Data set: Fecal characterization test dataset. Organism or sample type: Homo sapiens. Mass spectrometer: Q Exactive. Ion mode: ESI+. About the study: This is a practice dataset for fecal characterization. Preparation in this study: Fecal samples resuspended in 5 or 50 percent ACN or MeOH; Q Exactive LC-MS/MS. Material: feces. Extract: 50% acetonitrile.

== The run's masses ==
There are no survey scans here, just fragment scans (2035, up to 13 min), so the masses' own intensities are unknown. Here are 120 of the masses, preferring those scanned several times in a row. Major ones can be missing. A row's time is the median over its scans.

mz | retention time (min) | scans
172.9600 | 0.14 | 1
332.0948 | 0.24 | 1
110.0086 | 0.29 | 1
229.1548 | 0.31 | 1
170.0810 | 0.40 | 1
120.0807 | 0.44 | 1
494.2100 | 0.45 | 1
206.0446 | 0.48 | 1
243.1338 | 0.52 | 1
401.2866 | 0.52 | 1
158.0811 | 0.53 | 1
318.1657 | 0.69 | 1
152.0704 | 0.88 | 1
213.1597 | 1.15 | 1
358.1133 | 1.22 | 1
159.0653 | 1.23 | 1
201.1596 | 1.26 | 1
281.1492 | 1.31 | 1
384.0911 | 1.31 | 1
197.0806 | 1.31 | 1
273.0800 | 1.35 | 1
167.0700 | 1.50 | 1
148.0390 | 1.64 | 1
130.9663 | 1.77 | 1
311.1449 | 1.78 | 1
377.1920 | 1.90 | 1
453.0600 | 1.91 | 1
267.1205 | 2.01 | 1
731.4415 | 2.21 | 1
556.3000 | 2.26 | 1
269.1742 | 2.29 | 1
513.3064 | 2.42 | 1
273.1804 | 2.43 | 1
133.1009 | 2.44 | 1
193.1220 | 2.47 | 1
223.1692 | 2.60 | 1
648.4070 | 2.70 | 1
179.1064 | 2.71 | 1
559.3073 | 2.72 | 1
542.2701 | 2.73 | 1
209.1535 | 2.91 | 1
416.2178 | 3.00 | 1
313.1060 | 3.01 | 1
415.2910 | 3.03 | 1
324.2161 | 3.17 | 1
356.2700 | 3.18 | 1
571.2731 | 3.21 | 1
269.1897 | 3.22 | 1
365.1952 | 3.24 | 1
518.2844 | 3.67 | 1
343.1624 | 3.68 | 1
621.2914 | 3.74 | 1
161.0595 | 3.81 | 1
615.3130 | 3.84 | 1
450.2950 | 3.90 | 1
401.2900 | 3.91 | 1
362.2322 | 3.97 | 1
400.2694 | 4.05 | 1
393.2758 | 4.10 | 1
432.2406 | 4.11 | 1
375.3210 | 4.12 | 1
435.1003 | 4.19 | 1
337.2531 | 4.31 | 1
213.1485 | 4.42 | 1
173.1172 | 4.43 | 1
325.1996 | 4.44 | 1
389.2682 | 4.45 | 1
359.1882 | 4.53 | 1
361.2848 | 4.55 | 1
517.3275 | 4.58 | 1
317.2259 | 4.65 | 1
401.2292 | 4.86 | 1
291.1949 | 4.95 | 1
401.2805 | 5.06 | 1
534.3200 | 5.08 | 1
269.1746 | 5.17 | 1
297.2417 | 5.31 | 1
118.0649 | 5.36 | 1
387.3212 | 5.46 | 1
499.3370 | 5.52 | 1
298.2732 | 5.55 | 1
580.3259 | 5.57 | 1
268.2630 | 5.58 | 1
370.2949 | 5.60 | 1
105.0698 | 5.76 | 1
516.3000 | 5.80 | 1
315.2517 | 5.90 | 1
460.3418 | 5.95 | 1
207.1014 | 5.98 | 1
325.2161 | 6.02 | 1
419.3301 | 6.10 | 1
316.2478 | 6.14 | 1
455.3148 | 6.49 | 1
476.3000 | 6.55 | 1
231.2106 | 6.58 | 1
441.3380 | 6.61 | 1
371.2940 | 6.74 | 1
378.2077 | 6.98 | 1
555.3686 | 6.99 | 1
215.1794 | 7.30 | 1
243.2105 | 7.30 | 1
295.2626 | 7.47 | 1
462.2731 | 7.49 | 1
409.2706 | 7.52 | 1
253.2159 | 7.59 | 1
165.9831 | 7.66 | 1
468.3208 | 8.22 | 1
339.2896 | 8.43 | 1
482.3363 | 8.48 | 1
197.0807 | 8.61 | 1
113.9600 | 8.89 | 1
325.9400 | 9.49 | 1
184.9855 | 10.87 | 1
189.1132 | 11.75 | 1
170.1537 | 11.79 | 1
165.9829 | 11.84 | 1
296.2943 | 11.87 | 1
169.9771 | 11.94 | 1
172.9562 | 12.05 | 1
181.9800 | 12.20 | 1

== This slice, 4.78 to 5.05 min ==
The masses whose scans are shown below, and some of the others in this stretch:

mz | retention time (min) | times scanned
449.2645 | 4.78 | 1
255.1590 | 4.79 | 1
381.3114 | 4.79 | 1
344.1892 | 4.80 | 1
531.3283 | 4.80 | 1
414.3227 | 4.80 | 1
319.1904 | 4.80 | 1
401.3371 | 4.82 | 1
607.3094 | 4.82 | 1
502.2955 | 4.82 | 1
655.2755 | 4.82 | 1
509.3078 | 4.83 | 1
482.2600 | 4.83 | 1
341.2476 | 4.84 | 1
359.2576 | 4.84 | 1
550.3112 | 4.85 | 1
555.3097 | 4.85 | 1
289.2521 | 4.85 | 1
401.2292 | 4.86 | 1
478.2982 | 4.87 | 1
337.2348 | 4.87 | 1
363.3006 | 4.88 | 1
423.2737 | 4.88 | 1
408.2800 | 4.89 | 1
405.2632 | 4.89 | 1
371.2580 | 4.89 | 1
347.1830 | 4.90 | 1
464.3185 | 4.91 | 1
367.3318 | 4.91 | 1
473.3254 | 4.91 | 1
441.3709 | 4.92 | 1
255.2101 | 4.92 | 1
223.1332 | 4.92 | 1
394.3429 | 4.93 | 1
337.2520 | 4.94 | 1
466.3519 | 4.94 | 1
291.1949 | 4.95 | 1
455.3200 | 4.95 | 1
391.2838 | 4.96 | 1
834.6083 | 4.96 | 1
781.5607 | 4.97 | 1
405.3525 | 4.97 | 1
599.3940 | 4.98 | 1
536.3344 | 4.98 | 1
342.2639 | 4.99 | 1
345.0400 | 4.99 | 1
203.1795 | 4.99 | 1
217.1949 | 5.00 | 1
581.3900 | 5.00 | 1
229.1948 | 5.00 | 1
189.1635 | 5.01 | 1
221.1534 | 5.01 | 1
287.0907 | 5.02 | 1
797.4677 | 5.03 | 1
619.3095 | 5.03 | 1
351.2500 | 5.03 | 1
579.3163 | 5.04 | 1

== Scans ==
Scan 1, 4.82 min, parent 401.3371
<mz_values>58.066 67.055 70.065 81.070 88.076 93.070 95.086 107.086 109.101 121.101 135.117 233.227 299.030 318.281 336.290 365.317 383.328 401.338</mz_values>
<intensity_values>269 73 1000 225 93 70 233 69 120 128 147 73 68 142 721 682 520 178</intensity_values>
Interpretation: Likely formula C22H44N2O4 ([M+H]+, ion C22H45N2O4+). Estimated probability 0.95.
Peak formulas, by exact mass:
- 58.066 = C3H8N+
- 67.055 = C5H7+
- 70.065 = C4H8N+
- 81.070 = C6H9+
- 88.076 = C4H10NO+
- 93.070 = C7H9+
- 95.086 = C7H11+
- 107.086 = C8H11+
- 109.101 = C8H13+
- 121.101 = C9H13+
- 135.117 = C10H15+
- 336.290 = C21H38NO2+
- 365.317 = C22H41N2O2+ (loss of 2 H2O)
- 383.328 = C22H43N2O3+ (loss of H2O)
- 401.338 = C22H45N2O4+ (precursor)

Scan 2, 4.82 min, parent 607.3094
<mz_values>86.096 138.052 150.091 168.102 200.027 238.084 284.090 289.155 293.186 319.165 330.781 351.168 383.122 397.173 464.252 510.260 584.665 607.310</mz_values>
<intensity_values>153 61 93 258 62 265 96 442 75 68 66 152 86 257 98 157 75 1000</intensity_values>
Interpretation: Low-mass fragments fit 168.102 C9H14NO2+, 86.096 C5H12N+. Often a marker: 86.096 (leucine or isoleucine immonium); isomers are possible.

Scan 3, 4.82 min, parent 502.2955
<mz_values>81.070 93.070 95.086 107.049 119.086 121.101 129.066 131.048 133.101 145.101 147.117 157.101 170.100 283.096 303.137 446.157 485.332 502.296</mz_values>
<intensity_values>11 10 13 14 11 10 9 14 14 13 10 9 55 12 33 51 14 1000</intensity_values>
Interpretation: Likely formula C27H45NO4S ([M+Na]+, ion C27H45NNaO4S+). Estimated probability 0.90. Likely class: Steroids and steroid derivatives. Another ion of the same compound would help confirm this.
Peak formulas, by exact mass:
- 81.070 = C6H9+
- 93.070 = C7H9+
- 95.086 = C7H11+
- 107.049 = C7H7O+
- 119.086 = C9H11+
- 121.101 = C9H13+
- 131.048 = C9H7O+
- 133.101 = C10H13+
- 145.101 = C11H13+
- 147.117 = C11H15+
- 157.101 = C12H13+
- 170.100 = C9H16NS+
- 283.096 = C12H20NaO4S+
- 502.296 = C27H45NNaO4S+ (precursor)

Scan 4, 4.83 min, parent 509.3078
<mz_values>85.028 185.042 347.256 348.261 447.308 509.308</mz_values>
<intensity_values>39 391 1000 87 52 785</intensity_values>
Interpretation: Likely formula C26H46O8 ([M+Na]+, ion C26H46NaO8+). Estimated probability 0.98.
Peak formulas, by exact mass:
- 185.042 = C6H10NaO5+
- 347.256 = C20H36NaO3+ (loss of C6H10O5)
- 447.308 = C25H44NaO5+ (loss of CH2O3)
- 509.308 = C26H46NaO8+ (precursor)

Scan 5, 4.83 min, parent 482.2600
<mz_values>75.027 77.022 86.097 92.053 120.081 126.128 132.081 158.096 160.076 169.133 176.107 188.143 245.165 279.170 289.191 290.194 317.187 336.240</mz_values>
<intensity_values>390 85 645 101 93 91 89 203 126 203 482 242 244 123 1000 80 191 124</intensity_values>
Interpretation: Ranked ion formulas (unconfirmed): C22H36N5O7+, score 0.12. Low-mass fragments fit 169.133 C9H17N2O+, 158.096 C11H12N+, 132.081 C9H10N+, 126.128 C8H16N+, 120.081 C8H10N+, 86.097 C5H12N+. Often a marker: 86.097 (leucine or isoleucine immonium); isomers are possible.

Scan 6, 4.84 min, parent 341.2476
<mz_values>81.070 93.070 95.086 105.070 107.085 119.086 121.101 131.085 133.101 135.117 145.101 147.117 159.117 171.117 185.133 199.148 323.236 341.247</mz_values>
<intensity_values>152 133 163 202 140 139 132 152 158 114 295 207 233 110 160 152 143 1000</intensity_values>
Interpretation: The ion is C23H33O2+. Estimated probability 1.00. Likely class: Steroids and steroid derivatives.
Peak formulas, by exact mass:
- 81.070 = C6H9+
- 93.070 = C7H9+
- 95.086 = C7H11+
- 105.070 = C8H9+
- 107.085 = C8H11+
- 119.086 = C9H11+
- 121.101 = C9H13+
- 131.085 = C10H11+
- 133.101 = C10H13+
- 135.117 = C10H15+
- 145.101 = C11H13+ (loss of C12H20O2)
- 147.117 = C11H15+ (loss of C12H18O2)
- 159.117 = C12H15+ (loss of C11H18O2)
- 171.117 = C13H15+ (loss of C10H18O2)
- 185.133 = C14H17+ (loss of C9H16O2)
- 199.148 = C15H19+ (loss of C8H14O2)
- 323.236 = C23H31O+ (loss of H2O)
- 341.247 = C23H33O2+ (precursor)

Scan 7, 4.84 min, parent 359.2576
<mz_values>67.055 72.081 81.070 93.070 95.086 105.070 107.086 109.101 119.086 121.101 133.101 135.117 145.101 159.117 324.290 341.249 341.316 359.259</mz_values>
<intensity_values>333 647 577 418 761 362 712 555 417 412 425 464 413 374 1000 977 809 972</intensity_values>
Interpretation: The ion is C23H35O3+. Estimated probability 0.96.
Peak formulas, by exact mass:
- 67.055 = C5H7+
- 81.070 = C6H9+
- 93.070 = C7H9+
- 95.086 = C7H11+
- 105.070 = C8H9+
- 107.086 = C8H11+
- 109.101 = C8H13+
- 119.086 = C9H11+
- 121.101 = C9H13+
- 133.101 = C10H13+
- 135.117 = C10H15+
- 145.101 = C11H13+
- 159.117 = C12H15+
- 341.249 = C23H33O2+ (loss of H2O)
- 359.259 = C23H35O3+ (precursor)

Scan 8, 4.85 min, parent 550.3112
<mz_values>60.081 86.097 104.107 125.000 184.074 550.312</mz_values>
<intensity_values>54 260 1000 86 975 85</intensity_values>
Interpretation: The ion is C26H49NO9P+. Estimated probability 0.93. Likely class: Glycerophospholipids.
Peak formulas, by exact mass:
- 60.081 = C3H10N+
- 86.097 = C5H12N+
- 104.107 = C5H14NO+
- 125.000 = C2H6O4P+
- 184.074 = C5H15NO4P+
- 550.312 = C26H49NO9P+ (precursor)

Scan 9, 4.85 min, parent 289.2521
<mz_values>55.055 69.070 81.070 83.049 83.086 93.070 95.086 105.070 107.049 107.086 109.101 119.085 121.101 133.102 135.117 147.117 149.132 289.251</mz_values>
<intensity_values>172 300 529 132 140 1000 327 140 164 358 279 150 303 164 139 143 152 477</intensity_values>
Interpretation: The ion is C20H33O+. Estimated probability 1.00. Likely class: Prenol lipids.
Peak formulas, by exact mass:
- 55.055 = C4H7+
- 69.070 = C5H9+
- 81.070 = C6H9+
- 83.049 = C5H7O+
- 83.086 = C6H11+
- 93.070 = C7H9+ (loss of C13H24O)
- 95.086 = C7H11+ (loss of C13H22O)
- 105.070 = C8H9+ (loss of C12H24O)
- 107.049 = C7H7O+ (loss of C13H26)
- 107.086 = C8H11+ (loss of C12H22O)
- 109.101 = C8H13+ (loss of C12H20O)
- 119.085 = C9H11+ (loss of C11H22O)
- 121.101 = C9H13+ (loss of C11H20O)
- 133.102 = C10H13+ (loss of C10H20O)
- 135.117 = C10H15+ (loss of C10H18O)
- 147.117 = C11H15+ (loss of C9H18O)
- 149.132 = C11H17+ (loss of C9H16O)
- 289.251 = C20H33O+ (precursor)

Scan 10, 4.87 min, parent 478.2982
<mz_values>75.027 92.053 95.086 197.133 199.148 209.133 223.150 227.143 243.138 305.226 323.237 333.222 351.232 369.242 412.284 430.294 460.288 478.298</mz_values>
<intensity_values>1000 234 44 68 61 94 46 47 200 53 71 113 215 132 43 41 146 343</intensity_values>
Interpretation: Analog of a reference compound (CSCCNC1CCC2(C)C(C1)CC(O)C1C2CC(O)C2(C)C(C(C)CCC(=O)O)CCC12); mass difference -4.0313, -H4. 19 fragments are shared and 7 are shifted. Likely C27H43NO4S, observed as [M+H]+. The scaffold is a hypothesis.
Peak formulas, by exact mass:
- 75.027 = C3H7S+
- 92.053 = C3H10NS+
- 95.086 = C7H11+
- 197.133 = C15H17+
- 199.148 = C15H19+
- 209.133 = C16H17+
- 227.143 = C16H19O+
- 333.222 = C24H29O+
- 351.232 = C24H31O2+
- 460.288 = C27H42NO3S+ (loss of H2O)
- 478.298 = C27H44NO4S+ (precursor)

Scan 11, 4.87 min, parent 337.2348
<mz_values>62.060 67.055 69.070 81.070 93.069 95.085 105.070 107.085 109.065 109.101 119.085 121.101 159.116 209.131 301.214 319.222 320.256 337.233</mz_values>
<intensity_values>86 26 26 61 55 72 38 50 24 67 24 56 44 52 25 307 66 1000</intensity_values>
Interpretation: Best ion formula, uncertain: C18H34NaO4+. This spectrum alone may not be enough to confirm it.

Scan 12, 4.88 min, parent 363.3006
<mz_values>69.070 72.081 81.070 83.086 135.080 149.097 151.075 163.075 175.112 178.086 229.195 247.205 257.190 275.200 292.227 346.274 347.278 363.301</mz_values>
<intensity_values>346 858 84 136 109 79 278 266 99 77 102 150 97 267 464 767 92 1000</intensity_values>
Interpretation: Likely formula C22H38N2O2 ([M+H]+, ion C22H39N2O2+). Estimated probability 0.81.
Peak formulas, by exact mass:
- 69.070 = C5H9+
- 72.081 = C4H10N+
- 81.070 = C6H9+
- 83.086 = C6H11+
- 135.080 = C9H11O+
- 149.097 = C10H13O+
- 151.075 = C9H11O2+
- 163.075 = C10H11O2+
- 175.112 = C12H15O+ (loss of C10H24N2O)
- 178.086 = C10H12NO2+ (loss of C12H27N)
- 229.195 = C17H25+ (loss of C5H14N2O2)
- 247.205 = C17H27O+ (loss of C5H12N2O)
- 275.200 = C18H27O2+ (loss of C4H12N2)
- 292.227 = C18H30NO2+ (loss of C4H9N)
- 346.274 = C22H36NO2+ (loss of NH3)
- 363.301 = C22H39N2O2+ (precursor)

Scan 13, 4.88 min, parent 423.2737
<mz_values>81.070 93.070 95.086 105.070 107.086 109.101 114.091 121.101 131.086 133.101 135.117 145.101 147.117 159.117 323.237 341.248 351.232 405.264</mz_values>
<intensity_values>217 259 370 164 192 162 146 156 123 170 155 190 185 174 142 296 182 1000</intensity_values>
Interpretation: Likely formula C24H38O6 ([M+H]+, ion C24H39O6+). Estimated probability 0.93.
Peak formulas, by exact mass:
- 81.070 = C6H9+
- 93.070 = C7H9+
- 95.086 = C7H11+
- 105.070 = C8H9+
- 107.086 = C8H11+
- 109.101 = C8H13+
- 121.101 = C9H13+
- 131.086 = C10H11+
- 133.101 = C10H13+
- 135.117 = C10H15+
- 145.101 = C11H13+
- 147.117 = C11H15+
- 159.117 = C12H15+
- 323.237 = C23H31O+
- 341.248 = C23H33O2+
- 351.232 = C24H31O2+
- 405.264 = C24H37O5+ (loss of H2O)

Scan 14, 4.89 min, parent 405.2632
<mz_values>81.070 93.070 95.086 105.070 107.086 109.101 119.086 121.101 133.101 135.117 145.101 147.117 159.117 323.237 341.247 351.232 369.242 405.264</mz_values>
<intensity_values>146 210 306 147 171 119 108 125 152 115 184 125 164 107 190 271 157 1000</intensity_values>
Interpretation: Comes out with scan 13, and the two masses fit one molecule, C24H38O6, as [M+H]+ there and [M+H-H2O]+ here. So this ion is probably C24H37O5+.
Peak formulas, by exact mass:
- 81.070 = C6H9+
- 93.070 = C7H9+
- 95.086 = C7H11+
- 105.070 = C8H9+
- 107.086 = C8H11+
- 109.101 = C8H13+
- 119.086 = C9H11+
- 121.101 = C9H13+
- 133.101 = C10H13+
- 135.117 = C10H15+
- 145.101 = C11H13+
- 147.117 = C11H15+
- 159.117 = C12H15+
- 323.237 = C23H31O+
- 341.247 = C23H33O2+ (loss of CH2O2 + H2O)
- 351.232 = C24H31O2+ (loss of 3 H2O)
- 369.242 = C24H33O3+ (loss of 2 H2O)
- 405.264 = C24H37O5+ (precursor)

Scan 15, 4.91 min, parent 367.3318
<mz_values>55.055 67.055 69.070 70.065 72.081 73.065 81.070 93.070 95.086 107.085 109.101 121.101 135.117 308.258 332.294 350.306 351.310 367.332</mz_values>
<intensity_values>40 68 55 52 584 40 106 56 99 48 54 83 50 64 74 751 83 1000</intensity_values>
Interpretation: A weak lead: FA 18:2;O amide of putrescine, C22H42N2O2, [M+H]+. Estimated probability 0.69.
Peak formulas, by exact mass:
- 55.055 = C4H7+
- 67.055 = C5H7+
- 69.070 = C5H9+
- 70.065 = C4H8N+
- 72.081 = C4H10N+
- 73.065 = C4H9O+
- 81.070 = C6H9+
- 93.070 = C7H9+
- 95.086 = C7H11+
- 107.085 = C8H11+
- 109.101 = C8H13+
- 121.101 = C9H13+
- 135.117 = C10H15+
- 308.258 = C19H34NO2+ (loss of C3H9N)
- 332.294 = C22H38NO+ (loss of H2O + NH3)
- 350.306 = C22H40NO2+ (loss of NH3)
- 367.332 = C22H43N2O2+ (precursor)

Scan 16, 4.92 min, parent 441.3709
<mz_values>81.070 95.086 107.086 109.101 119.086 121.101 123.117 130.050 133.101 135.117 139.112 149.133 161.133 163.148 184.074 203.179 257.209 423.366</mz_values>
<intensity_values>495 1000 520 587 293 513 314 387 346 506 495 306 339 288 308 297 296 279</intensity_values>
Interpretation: The ion is best explained as C30H49O2+.
Peak formulas, by exact mass:
- 81.070 = C6H9+
- 95.086 = C7H11+
- 107.086 = C8H11+
- 109.101 = C8H13+
- 119.086 = C9H11+
- 121.101 = C9H13+
- 123.117 = C9H15+
- 133.101 = C10H13+
- 135.117 = C10H15+
- 139.112 = C9H15O+
- 149.133 = C11H17+
- 161.133 = C12H17+
- 163.148 = C12H19+
- 203.179 = C15H23+

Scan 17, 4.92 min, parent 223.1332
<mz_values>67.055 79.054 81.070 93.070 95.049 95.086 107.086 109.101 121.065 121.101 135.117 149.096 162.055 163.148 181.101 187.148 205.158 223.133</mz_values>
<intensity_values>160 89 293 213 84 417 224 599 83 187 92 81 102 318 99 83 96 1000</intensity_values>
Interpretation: Likely formula C13H18O3 ([M+H]+, ion C13H19O3+). Estimated probability 0.74.
Peak formulas, by exact mass:
- 67.055 = C5H7+ (loss of C8H12O3)
- 79.054 = C6H7+ (loss of C7H12O3)
- 81.070 = C6H9+ (loss of C7H10O3)
- 93.070 = C7H9+ (loss of C6H10O3)
- 95.049 = C6H7O+ (loss of C7H12O2)
- 95.086 = C7H11+ (loss of C6H8O3)
- 107.086 = C8H11+ (loss of C5H8O3)
- 109.101 = C8H13+ (loss of C5H6O3)
- 121.065 = C8H9O+ (loss of C5H10O2)
- 121.101 = C9H13+ (loss of C4H6O3)
- 135.117 = C10H15+ (loss of C3H4O3)
- 149.096 = C10H13O+ (loss of C3H6O2)
- 223.133 = C13H19O3+ (precursor)

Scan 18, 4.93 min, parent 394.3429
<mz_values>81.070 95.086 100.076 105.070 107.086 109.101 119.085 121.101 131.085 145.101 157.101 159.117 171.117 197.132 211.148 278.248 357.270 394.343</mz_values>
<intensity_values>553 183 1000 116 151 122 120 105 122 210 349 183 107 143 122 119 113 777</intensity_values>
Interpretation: Likely formula C23H43N3O2 ([M+H]+, ion C23H44N3O2+). Estimated probability 0.75.
Ranked candidates for C23H43N3O2 [M+H]+:
- 0.14 CCCCCC=CCC=CCCCC(=O)NCCCCNCCCNC(C)=O (in silico)
- 0.86 none of these
Peak formulas, by exact mass:
- 81.070 = C6H9+
- 95.086 = C7H11+
- 100.076 = C5H10NO+
- 105.070 = C8H9+
- 107.086 = C8H11+
- 109.101 = C8H13+
- 119.085 = C9H11+
- 121.101 = C9H13+
- 131.085 = C10H11+
- 145.101 = C11H13+
- 157.101 = C12H13+
- 159.117 = C12H15+
- 171.117 = C13H15+
- 197.132 = C15H17+
- 211.148 = C16H19+
- 278.248 = C18H32NO+ (loss of C5H12N2O)
- 394.343 = C23H44N3O2+ (precursor)

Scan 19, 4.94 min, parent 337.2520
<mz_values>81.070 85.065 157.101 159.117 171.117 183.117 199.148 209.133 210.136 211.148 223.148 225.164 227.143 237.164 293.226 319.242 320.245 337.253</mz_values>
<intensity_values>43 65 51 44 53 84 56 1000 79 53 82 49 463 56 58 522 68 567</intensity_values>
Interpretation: Best ion formula, uncertain: C24H33O+. Estimated probability 0.84.
Peak formulas, by exact mass:
- 81.070 = C6H9+
- 85.065 = C5H9O+
- 157.101 = C12H13+ (loss of C12H20O)
- 159.117 = C12H15+ (loss of C12H18O)
- 171.117 = C13H15+ (loss of C11H18O)
- 183.117 = C14H15+ (loss of C10H18O)
- 199.148 = C15H19+ (loss of C9H14O)
- 209.133 = C16H17+ (loss of C8H16O)
- 211.148 = C16H19+ (loss of C8H14O)
- 223.148 = C17H19+ (loss of C7H14O)
- 225.164 = C17H21+ (loss of C7H12O)
- 227.143 = C16H19O+ (loss of C8H14)
- 237.164 = C18H21+ (loss of C6H12O)
- 293.226 = C22H29+ (loss of C2H4O)
- 319.242 = C24H31+ (loss of H2O)
- 337.253 = C24H33O+ (precursor)

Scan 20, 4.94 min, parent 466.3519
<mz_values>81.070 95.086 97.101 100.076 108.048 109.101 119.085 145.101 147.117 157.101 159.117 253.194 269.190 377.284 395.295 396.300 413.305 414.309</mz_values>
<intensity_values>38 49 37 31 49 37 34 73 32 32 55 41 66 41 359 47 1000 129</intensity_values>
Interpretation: Level 3: related to the [M+NH4]+ ion of trihydroxycholestanoic acid, CC(CCCC(C)C1CCC2C3C(O)CC4CC(O)CCC4(C)C3CC(O)C12C)C(=O)O, with -H2 (-2.0157 Da). (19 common, 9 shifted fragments) Formula C27H44O5, [M+NH4]+. Reads as two fewer hydrogens (one more ring or double bond). The formula is firmer than the structure.
Peak formulas, by exact mass:
- 81.070 = C6H9+
- 95.086 = C7H11+
- 97.101 = C7H13+
- 109.101 = C8H13+
- 119.085 = C9H11+
- 145.101 = C11H13+
- 147.117 = C11H15+
- 157.101 = C12H13+
- 159.117 = C12H15+
- 253.194 = C19H25+
- 377.284 = C27H37O+
- 395.295 = C27H39O2+
- 413.305 = C27H41O3+ (loss of 2 H2O + NH3)

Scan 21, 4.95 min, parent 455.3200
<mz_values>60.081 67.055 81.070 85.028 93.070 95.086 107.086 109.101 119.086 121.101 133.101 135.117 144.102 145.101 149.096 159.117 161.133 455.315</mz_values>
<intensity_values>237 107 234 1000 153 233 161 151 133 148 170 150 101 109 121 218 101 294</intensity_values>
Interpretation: Low-mass fragments fit 161.133 C12H17+, 159.117 C12H15+, 149.096 C10H13O+, 145.101 C11H13+, 144.102 C7H14NO2+, 135.117 C10H15+, 133.101 C10H13+, 121.101 C9H13+, 119.086 C9H11+, 109.101 C8H13+, 107.086 C8H11+, 95.086 C7H11+, 93.070 C7H9+, 85.028 C4H5O2+, 81.070 C6H9+, 67.055 C5H7+, 60.081 C3H10N+. Often a marker: 85.028 (the acylcarnitine marker); isomers are possible.

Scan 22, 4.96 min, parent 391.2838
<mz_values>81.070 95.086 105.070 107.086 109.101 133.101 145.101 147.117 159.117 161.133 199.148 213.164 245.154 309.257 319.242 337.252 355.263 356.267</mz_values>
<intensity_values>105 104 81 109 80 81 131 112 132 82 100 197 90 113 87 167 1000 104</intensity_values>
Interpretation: cholic acid, C24H40O5, [M+H-H2O]+, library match (level 2). SMILES CC(CCC(=O)O)C1CCC2C3C(O)CC4CC(O)CCC4(C)C3CC(O)C12C The spectrum does not separate it from 1,3,12-Trihydroxycholan-24-oic acid (CC(CCC(=O)O)C1CCC2C3CCC4CC(O)CC(O)C4(C)C3CC(O)C12C). (Lipids and lipid-like molecules / Steroids and steroid derivatives).
Peak formulas, by exact mass:
- 95.086 = C7H11+
- 105.070 = C8H9+
- 107.086 = C8H11+
- 109.101 = C8H13+
- 133.101 = C10H13+
- 145.101 = C11H13+
- 147.117 = C11H15+
- 159.117 = C12H15+
- 161.133 = C12H17+
- 199.148 = C15H19+ (loss of C9H20O4)
- 213.164 = C16H21+ (loss of C8H18O4)
- 245.154 = C16H21O2+ (loss of C8H18O2)
- 309.257 = C23H33+
- 319.242 = C24H31+
- 337.252 = C24H33O+ (loss of 3 H2O)
- 355.263 = C24H35O2+ (loss of 2 H2O)

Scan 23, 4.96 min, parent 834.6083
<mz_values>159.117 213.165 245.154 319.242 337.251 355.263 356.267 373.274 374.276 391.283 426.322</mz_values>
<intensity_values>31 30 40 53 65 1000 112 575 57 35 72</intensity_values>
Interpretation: Appears at about the same time as scan 22, and together they fit one molecule, C24H40O5, as [M+H-H2O]+ there and [2M+NH4]+ here. So this ion is probably C48H84NO10+.
Peak formulas, by exact mass:
- 245.154 = C16H21O2+
- 319.242 = C24H31+
- 355.263 = C24H35O2+
- 373.274 = C24H37O3+
- 426.322 = C24H44NO5+

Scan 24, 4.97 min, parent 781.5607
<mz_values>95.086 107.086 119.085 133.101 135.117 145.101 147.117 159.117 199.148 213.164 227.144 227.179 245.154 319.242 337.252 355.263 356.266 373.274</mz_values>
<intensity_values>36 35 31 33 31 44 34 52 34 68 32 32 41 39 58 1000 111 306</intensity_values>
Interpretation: The ion is C48H77O8+. Estimated probability 1.00. Likely class: Steroids and steroid derivatives.
Peak formulas, by exact mass:
- 145.101 = C11H13+
- 159.117 = C12H15+
- 213.164 = C16H21+
- 245.154 = C16H21O2+
- 337.252 = C24H33O+
- 355.263 = C24H35O2+
- 373.274 = C24H37O3+

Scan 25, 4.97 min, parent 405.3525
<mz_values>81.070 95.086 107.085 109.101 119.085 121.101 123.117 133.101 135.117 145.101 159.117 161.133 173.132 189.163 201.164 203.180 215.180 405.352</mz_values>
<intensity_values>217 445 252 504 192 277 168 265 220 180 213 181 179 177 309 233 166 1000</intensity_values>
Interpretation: Best ion formula, uncertain: C30H45+. This scan alone may not settle the call. Estimated probability 0.90.
Peak formulas, by exact mass:
- 81.070 = C6H9+
- 95.086 = C7H11+
- 107.085 = C8H11+
- 109.101 = C8H13+
- 119.085 = C9H11+
- 121.101 = C9H13+
- 123.117 = C9H15+
- 133.101 = C10H13+
- 135.117 = C10H15+
- 145.101 = C11H13+
- 159.117 = C12H15+
- 161.133 = C12H17+
- 173.132 = C13H17+
- 189.163 = C14H21+
- 201.164 = C15H21+
- 203.180 = C15H23+
- 215.180 = C16H23+ (loss of C14H22)
- 405.352 = C30H45+ (precursor)

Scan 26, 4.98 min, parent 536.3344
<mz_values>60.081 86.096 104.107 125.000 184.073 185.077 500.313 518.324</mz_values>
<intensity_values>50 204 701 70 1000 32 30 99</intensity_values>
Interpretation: A weak lead: LPC 18:2;O, C26H50NO8P, [M+H]+. Estimated probability 0.95.
Peak formulas, by exact mass:
- 60.081 = C3H10N+
- 86.096 = C5H12N+
- 104.107 = C5H14NO+
- 125.000 = C2H6O4P+
- 184.073 = C5H15NO4P+
- 518.324 = C26H49NO7P+ (loss of H2O)

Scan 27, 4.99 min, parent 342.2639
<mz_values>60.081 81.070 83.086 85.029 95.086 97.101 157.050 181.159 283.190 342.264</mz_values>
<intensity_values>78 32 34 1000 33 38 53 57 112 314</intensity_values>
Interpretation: CAR 12:1, C19H35NO4, [M+H]+; acylcarnitine by its class-specific fragments. The chain is known only by its carbons and double bonds.
Peak formulas, by exact mass:
- 60.081 = C3H10N+
- 85.029 = C4H5O2+
- 157.050 = C7H9O4+ (loss of C12H27N)
- 181.159 = C12H21O+ (loss of C7H15NO3)
- 283.190 = C16H27O4+ (loss of C3H9N)
- 342.264 = C19H36NO4+ (precursor)

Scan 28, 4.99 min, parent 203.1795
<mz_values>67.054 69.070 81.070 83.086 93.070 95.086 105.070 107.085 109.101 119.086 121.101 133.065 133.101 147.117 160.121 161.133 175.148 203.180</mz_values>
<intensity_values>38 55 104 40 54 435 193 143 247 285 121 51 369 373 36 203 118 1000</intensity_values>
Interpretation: The ion is C15H23+. Estimated probability 1.00.
Peak formulas, by exact mass:
- 67.054 = C5H7+ (loss of C10H16)
- 69.070 = C5H9+ (loss of C10H14)
- 81.070 = C6H9+ (loss of C9H14)
- 83.086 = C6H11+ (loss of C9H12)
- 93.070 = C7H9+ (loss of C8H14)
- 95.086 = C7H11+ (loss of C8H12)
- 105.070 = C8H9+ (loss of C7H14)
- 107.085 = C8H11+ (loss of C7H12)
- 109.101 = C8H13+ (loss of C7H10)
- 119.086 = C9H11+ (loss of C6H12)
- 121.101 = C9H13+ (loss of C6H10)
- 133.101 = C10H13+ (loss of C5H10)
- 147.117 = C11H15+ (loss of C4H8)
- 161.133 = C12H17+ (loss of C3H6)
- 175.148 = C13H19+ (loss of C2H4)
- 203.180 = C15H23+ (precursor)

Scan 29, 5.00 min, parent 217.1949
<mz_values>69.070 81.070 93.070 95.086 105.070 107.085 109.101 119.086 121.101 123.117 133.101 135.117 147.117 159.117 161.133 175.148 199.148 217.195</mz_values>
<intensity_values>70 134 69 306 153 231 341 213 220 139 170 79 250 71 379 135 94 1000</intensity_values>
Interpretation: The ion is C16H25+. Estimated probability 1.00.
Peak formulas, by exact mass:
- 69.070 = C5H9+ (loss of C11H16)
- 81.070 = C6H9+ (loss of C10H16)
- 93.070 = C7H9+ (loss of C9H16)
- 95.086 = C7H11+ (loss of C9H14)
- 105.070 = C8H9+ (loss of C8H16)
- 107.085 = C8H11+ (loss of C8H14)
- 109.101 = C8H13+ (loss of C8H12)
- 119.086 = C9H11+ (loss of C7H14)
- 121.101 = C9H13+ (loss of C7H12)
- 123.117 = C9H15+ (loss of C7H10)
- 133.101 = C10H13+ (loss of C6H12)
- 135.117 = C10H15+ (loss of C6H10)
- 147.117 = C11H15+ (loss of C5H10)
- 159.117 = C12H15+ (loss of C4H10)
- 161.133 = C12H17+ (loss of C4H8)
- 175.148 = C13H19+ (loss of C3H6)
- 217.195 = C16H25+ (precursor)

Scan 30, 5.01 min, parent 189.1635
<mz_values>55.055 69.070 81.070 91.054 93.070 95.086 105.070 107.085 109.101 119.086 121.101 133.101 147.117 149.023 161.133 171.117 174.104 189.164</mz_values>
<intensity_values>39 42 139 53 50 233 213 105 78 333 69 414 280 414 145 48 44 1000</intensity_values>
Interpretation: The ion is C14H21+. Estimated probability 1.00.
Peak formulas, by exact mass:
- 55.055 = C4H7+ (loss of C10H14)
- 69.070 = C5H9+ (loss of C9H12)
- 81.070 = C6H9+ (loss of C8H12)
- 91.054 = C7H7+ (loss of C7H14)
- 93.070 = C7H9+ (loss of C7H12)
- 95.086 = C7H11+ (loss of C7H10)
- 105.070 = C8H9+ (loss of C6H12)
- 107.085 = C8H11+ (loss of C6H10)
- 109.101 = C8H13+ (loss of C6H8)
- 119.086 = C9H11+ (loss of C5H10)
- 121.101 = C9H13+ (loss of C5H8)
- 133.101 = C10H13+ (loss of C4H8)
- 147.117 = C11H15+ (loss of C3H6)
- 161.133 = C12H17+ (loss of C2H4)
- 189.164 = C14H21+ (precursor)

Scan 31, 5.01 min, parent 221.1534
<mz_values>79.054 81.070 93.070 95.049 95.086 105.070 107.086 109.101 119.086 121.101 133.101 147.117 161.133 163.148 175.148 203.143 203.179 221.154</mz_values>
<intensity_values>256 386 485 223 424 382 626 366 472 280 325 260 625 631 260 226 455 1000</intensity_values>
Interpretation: The ion is C14H21O2+. Estimated probability 1.00.
Peak formulas, by exact mass:
- 79.054 = C6H7+ (loss of C8H14O2)
- 81.070 = C6H9+ (loss of C8H12O2)
- 93.070 = C7H9+ (loss of C7H12O2)
- 95.049 = C6H7O+ (loss of C8H14O)
- 95.086 = C7H11+ (loss of C7H10O2)
- 105.070 = C8H9+ (loss of C6H12O2)
- 107.086 = C8H11+ (loss of C6H10O2)
- 109.101 = C8H13+ (loss of C6H8O2)
- 119.086 = C9H11+ (loss of C5H10O2)
- 121.101 = C9H13+ (loss of C5H8O2)
- 133.101 = C10H13+ (loss of C4H8O2)
- 147.117 = C11H15+ (loss of C3H6O2)
- 161.133 = C12H17+ (loss of C2H4O2)
- 163.148 = C12H19+ (loss of C2H2O2)
- 175.148 = C13H19+ (loss of CH2O2)
- 203.143 = C14H19O+ (loss of H2O)
- 221.154 = C14H21O2+ (precursor)

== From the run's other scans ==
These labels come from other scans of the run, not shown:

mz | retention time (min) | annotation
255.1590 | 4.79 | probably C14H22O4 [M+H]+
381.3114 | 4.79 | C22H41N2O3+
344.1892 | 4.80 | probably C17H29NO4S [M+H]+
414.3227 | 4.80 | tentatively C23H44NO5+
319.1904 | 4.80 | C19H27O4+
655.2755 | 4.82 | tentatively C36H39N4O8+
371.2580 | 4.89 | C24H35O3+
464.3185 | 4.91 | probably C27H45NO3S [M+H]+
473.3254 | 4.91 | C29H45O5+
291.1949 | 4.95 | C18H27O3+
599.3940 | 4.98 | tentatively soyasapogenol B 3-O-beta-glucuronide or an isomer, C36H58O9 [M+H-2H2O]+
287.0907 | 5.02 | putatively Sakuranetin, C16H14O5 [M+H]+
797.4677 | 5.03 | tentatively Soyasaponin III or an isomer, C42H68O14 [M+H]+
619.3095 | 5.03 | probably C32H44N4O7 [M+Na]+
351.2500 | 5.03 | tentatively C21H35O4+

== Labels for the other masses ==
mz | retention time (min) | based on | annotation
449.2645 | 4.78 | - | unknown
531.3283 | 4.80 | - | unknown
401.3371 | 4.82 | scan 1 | probably C22H44N2O4 [M+H]+
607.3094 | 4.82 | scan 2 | unknown
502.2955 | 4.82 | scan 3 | probably C27H45NO4S [M+Na]+
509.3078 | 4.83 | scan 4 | probably C26H46O8 [M+Na]+
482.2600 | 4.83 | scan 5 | unknown
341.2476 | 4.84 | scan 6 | C23H33O2+
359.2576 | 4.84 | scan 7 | C23H35O3+
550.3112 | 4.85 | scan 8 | C26H49NO9P+
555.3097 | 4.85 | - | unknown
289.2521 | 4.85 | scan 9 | C20H33O+
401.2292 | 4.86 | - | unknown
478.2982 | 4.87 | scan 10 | probably C27H43NO4S [M+H]+
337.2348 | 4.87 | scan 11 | tentatively C18H34NaO4+
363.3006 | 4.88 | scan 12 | probably C22H38N2O2 [M+H]+
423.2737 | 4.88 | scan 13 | probably C24H38O6 [M+H]+
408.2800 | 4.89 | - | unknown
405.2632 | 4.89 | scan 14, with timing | probably [M+H-H2O]+ of the molecule that gives 423.2737 (C24H38O6)
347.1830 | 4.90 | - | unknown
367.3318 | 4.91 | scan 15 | tentatively FA 18:2;O amide of putrescine, C22H42N2O2 [M+H]+
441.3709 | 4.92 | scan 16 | C30H49O2+
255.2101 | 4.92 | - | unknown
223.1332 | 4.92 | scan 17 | probably C13H18O3 [M+H]+
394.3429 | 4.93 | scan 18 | probably C23H43N3O2 [M+H]+
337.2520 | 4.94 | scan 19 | tentatively C24H33O+
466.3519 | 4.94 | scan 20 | probably C27H44O5 [M+NH4]+
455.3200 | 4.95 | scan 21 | unknown
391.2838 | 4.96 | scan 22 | putatively cholic acid or an isomer, C24H40O5 [M+H-H2O]+
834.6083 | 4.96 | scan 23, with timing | probably [2M+NH4]+ of the molecule that gives 391.2838 (putatively cholic acid or an isomer)
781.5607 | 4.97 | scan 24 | C48H77O8+
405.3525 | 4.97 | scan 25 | tentatively C30H45+
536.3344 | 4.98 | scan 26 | tentatively LPC 18:2;O, C26H50NO8P [M+H]+
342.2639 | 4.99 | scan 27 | CAR 12:1, C19H35NO4 [M+H]+
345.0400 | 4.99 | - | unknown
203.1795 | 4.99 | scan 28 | C15H23+
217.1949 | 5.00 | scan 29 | C16H25+
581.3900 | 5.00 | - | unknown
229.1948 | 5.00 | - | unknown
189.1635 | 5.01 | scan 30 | C14H21+
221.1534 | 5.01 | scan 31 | C14H21O2+
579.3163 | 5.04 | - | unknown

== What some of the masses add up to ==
- At 4.88 min, 2 masses probably come from one molecule, C24H38O6: 423.2737 [M+H]+ and 405.2632 [M+H-H2O]+.
- At 4.96 min, 2 masses probably come from one molecule, putatively cholic acid or an isomer (C24H40O5): 391.2838 [M+H-H2O]+ and 834.6083 [2M+NH4]+.